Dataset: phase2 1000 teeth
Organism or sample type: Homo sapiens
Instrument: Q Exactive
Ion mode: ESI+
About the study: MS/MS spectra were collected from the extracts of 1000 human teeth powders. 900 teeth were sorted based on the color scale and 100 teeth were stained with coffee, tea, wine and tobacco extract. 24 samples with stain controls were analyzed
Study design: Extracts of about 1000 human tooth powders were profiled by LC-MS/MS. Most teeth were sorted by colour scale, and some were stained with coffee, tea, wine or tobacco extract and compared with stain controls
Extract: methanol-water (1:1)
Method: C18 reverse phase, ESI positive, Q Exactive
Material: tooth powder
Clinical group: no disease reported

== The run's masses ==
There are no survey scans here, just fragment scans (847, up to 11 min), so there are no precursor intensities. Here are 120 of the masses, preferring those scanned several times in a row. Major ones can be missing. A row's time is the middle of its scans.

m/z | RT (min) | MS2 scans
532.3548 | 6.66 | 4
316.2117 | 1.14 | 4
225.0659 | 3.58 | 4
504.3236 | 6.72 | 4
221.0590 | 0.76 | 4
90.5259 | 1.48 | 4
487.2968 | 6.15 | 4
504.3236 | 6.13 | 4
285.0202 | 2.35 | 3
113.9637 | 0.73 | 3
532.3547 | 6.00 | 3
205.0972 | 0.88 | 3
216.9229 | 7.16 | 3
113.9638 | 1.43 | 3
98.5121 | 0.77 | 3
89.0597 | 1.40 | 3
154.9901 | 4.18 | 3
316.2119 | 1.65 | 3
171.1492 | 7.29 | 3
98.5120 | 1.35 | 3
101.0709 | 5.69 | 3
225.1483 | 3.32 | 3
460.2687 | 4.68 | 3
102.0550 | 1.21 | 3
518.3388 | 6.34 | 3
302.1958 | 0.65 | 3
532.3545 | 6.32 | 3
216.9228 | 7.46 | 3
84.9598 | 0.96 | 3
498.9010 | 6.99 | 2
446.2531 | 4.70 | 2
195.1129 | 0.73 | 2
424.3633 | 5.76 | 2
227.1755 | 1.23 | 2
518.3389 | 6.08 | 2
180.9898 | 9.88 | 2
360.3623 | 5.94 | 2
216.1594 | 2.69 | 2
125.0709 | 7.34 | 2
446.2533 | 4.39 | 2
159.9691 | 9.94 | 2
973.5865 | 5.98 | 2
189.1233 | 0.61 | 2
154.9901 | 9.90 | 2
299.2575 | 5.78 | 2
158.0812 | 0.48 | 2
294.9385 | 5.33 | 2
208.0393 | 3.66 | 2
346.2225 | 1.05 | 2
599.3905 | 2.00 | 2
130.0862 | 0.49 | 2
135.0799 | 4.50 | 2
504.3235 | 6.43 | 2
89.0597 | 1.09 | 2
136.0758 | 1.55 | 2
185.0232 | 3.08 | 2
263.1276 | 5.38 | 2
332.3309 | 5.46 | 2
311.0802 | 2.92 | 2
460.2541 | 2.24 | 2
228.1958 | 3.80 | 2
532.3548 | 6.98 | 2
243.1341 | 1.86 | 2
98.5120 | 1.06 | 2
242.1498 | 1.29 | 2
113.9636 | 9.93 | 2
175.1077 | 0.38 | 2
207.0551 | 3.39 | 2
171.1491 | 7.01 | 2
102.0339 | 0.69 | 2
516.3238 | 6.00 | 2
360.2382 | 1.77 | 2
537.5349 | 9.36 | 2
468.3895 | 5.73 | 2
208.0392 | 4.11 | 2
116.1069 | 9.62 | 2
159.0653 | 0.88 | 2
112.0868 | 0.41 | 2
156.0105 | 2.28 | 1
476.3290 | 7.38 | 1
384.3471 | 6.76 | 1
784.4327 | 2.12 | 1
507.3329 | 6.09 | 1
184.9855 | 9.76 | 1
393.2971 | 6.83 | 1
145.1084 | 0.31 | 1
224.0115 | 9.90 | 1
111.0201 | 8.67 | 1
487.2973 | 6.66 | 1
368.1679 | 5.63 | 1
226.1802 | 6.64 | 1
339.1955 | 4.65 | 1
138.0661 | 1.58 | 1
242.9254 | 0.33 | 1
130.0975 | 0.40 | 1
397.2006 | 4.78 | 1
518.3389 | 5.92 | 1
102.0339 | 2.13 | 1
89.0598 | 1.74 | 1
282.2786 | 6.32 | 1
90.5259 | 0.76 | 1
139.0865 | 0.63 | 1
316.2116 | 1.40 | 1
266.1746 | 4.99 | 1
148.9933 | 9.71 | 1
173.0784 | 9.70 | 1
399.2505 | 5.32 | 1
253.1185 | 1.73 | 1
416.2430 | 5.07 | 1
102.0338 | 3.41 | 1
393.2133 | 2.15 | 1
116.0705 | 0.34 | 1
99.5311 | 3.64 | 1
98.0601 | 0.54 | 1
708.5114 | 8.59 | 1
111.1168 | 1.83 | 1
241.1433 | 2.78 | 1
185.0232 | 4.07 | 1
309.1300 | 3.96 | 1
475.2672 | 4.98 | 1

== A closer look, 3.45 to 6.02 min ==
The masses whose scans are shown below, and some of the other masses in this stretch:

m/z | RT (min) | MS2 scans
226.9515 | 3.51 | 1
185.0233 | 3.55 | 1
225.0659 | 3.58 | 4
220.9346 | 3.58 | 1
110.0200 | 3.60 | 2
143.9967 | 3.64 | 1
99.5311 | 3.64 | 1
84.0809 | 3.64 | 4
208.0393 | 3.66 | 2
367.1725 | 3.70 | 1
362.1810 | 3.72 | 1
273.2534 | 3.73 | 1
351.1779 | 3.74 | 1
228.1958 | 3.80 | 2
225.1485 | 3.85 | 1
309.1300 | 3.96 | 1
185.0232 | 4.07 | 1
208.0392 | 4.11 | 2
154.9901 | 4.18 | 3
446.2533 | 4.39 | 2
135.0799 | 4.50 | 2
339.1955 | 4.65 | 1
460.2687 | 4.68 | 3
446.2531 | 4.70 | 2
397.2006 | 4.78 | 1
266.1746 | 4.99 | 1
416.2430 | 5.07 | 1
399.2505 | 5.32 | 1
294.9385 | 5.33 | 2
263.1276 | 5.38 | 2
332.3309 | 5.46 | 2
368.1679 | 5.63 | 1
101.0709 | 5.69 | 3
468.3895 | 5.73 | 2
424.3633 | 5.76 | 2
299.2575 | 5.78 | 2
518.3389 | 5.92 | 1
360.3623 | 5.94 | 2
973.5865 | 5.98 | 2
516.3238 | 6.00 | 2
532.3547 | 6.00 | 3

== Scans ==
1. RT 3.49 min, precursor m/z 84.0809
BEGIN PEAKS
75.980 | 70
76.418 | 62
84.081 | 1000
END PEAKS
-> Ion formula probably C5H10N+. This scan alone may not settle the call.

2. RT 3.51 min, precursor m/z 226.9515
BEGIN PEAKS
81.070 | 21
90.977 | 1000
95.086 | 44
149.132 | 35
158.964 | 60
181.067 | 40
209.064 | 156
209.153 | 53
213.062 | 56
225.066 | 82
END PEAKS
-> Reads as salt cluster ion. (p = 0.97)

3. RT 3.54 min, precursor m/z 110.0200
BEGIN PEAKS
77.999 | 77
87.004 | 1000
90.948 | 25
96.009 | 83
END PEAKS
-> Reads as inorganic or metal-containing ion. This scan alone may not settle the call. (p = 0.90)

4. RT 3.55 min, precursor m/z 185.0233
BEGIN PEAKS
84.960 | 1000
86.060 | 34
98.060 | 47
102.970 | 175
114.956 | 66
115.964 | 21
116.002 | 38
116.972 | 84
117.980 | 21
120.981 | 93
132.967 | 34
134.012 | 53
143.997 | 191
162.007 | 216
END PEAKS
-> Likely calcium adduct ion: CaC5H9N2O3+. (p = 0.93)

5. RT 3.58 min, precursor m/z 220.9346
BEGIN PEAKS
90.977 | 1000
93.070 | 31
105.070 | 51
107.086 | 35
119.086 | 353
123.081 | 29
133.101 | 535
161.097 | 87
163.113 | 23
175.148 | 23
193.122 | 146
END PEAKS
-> Unassigned.

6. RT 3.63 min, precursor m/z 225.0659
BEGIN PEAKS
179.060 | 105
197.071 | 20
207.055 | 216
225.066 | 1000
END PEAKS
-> Likely phenazine-1-carboxylic acid, O=C(O)c1cccc2nc3ccccc3nc12 (C13H8N2O2, [M+H]+). (p = 0.90). Class: Diazanaphthalenes.
Candidates for C13H8N2O2 [M+H]+, with the chance of each: phenazine-1-carboxylic acid, O=C(O)c1cccc2nc3ccccc3nc12 90%; not listed 10%
Annotated peaks: 225.066 precursor; 207.055 C13H7N2O+ loss of H2O; 197.071 C12H9N2O+ loss of CO; 179.060 C12H7N2+ loss of CH2O2

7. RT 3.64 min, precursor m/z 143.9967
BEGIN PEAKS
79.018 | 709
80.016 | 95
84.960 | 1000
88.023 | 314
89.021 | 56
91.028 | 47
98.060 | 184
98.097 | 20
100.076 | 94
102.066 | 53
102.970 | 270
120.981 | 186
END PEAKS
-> Likely calcium adduct ion: CaC3H6NO3+. (p = 0.58)

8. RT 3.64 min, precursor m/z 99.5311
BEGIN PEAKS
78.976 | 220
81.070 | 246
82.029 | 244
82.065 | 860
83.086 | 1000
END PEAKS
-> No annotation.

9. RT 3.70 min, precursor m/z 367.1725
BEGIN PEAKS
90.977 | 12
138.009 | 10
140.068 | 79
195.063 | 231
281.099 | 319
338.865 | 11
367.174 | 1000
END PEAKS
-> Ion formula probably C17H28NaO7+. (p = 0.51).
Annotated peaks: 367.174 precursor; 281.099 C12H18NaO6+ loss of C5H10O; 195.063 C8H12NaO4+ loss of C9H16O3

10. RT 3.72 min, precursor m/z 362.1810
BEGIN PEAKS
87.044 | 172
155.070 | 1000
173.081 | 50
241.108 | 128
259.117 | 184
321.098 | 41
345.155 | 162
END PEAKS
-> [M+NH4]+ of C16H24O8; best candidate, uncertain: CC1CC(=O)OC(C)CC(=O)OC(C)CC(=O)OC(C)CC(=O)O1. (p = 0.60).
Candidates for C16H24O8 [M+NH4]+, with the chance of each: CC1CC(=O)OC(C)CC(=O)OC(C)CC(=O)OC(C)CC(=O)O1 60%; not listed 40%
Annotated peaks: 345.155 C16H25O8+ loss of NH3; 259.117 C12H19O6+ loss of C4H9NO2; 241.108 C12H17O5+ loss of C4H11NO3; 173.081 C8H13O4+ loss of C8H15NO4; 155.070 C8H11O3+; 87.044 C4H7O2+

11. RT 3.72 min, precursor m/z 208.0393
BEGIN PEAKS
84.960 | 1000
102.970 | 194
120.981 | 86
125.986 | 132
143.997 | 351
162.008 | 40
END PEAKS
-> Likely calcium adduct ion: CaC7H10N3O2+. (p = 0.80)

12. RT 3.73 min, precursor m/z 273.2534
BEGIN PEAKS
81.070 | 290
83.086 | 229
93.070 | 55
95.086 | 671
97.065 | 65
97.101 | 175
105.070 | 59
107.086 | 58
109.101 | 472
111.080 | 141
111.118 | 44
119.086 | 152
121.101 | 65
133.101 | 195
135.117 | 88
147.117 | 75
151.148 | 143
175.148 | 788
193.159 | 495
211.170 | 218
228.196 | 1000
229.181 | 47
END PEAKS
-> Candidate ion formulas, none certain: C15H33N2O2+ 0.12. Mass differences fit C2H7N to 228.196. By mass alone: 151.148 C11H19+, 97.101 C7H13+, 83.086 C6H11+.

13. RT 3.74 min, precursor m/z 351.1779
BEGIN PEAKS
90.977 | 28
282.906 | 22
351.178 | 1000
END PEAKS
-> Composition C17H28NaO6+; not identified further. Another ion of the same compound would help confirm this.

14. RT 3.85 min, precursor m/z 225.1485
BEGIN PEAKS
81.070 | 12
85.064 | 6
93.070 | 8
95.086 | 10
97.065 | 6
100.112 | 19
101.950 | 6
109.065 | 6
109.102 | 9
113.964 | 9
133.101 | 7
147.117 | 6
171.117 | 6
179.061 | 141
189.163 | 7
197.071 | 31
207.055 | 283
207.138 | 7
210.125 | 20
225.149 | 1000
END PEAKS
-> Composition C13H21O3+; not identified further. This scan alone may not settle the call.

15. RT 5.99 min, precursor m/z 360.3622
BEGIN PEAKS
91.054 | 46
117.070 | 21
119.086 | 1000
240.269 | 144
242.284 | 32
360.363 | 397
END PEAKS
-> Tentatively (4-ethylphenyl)methyl-dimethyl-tetradecylazanium, CCCCCCCCCCCCCC[N+](C)(C)Cc1ccc(CC)cc1 or a related isomer (C25H46N, [M]+). (p = 0.62). Class: Benzene and substituted derivatives.
Annotated peaks: 360.363 precursor; 240.269 C16H34N+ loss of C9H12; 119.086 C9H11+; 91.054 C7H7+

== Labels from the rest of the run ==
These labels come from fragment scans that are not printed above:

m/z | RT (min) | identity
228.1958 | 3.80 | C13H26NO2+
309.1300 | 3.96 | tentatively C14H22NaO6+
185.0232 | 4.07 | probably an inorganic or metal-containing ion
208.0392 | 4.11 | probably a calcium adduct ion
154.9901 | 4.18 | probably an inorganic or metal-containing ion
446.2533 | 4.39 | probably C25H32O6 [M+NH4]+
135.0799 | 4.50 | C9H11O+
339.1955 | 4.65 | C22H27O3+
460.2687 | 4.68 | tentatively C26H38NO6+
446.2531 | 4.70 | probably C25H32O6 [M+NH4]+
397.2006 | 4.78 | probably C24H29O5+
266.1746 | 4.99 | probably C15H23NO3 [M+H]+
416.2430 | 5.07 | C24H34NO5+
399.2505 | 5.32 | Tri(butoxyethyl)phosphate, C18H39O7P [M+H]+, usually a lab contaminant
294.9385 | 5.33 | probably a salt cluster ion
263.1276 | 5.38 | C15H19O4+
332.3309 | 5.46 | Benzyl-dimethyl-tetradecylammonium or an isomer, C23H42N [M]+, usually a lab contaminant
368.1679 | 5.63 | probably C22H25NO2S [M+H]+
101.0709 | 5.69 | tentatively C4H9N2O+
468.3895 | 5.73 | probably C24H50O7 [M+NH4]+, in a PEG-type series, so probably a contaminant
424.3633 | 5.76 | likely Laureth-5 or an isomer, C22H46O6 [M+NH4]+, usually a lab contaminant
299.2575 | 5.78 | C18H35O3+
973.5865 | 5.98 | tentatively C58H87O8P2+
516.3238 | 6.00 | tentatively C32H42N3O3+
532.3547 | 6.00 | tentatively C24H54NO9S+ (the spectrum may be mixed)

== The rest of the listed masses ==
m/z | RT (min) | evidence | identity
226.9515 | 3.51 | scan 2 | probably a salt cluster ion
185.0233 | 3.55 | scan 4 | probably a calcium adduct ion
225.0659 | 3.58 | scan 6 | likely phenazine-1-carboxylic acid, C13H8N2O2 [M+H]+
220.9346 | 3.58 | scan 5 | unknown
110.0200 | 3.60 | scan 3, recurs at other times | probably an inorganic or metal-containing ion (perhaps background, or a peak's tail)
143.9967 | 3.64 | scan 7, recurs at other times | probably a calcium adduct ion (perhaps background, or a peak's tail)
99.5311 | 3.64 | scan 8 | unknown
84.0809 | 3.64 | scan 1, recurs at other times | tentatively C5H10N+ (perhaps background, or a peak's tail)
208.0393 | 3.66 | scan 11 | probably a calcium adduct ion
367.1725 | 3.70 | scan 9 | tentatively C17H28NaO7+
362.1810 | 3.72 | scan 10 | tentatively CC1CC(=O)OC(C)CC(=O)OC(C)CC(=O)OC(C)CC(=O)O1, C16H24O8 [M+NH4]+
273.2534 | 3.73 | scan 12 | unknown
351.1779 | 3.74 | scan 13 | probably C17H28NaO6+
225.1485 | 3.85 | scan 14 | probably C13H21O3+
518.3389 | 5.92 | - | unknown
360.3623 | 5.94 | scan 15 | tentatively (4-ethylphenyl)methyl-dimethyl-tetradecylazanium or an isomer, C25H46N [M]+, usually a lab contaminant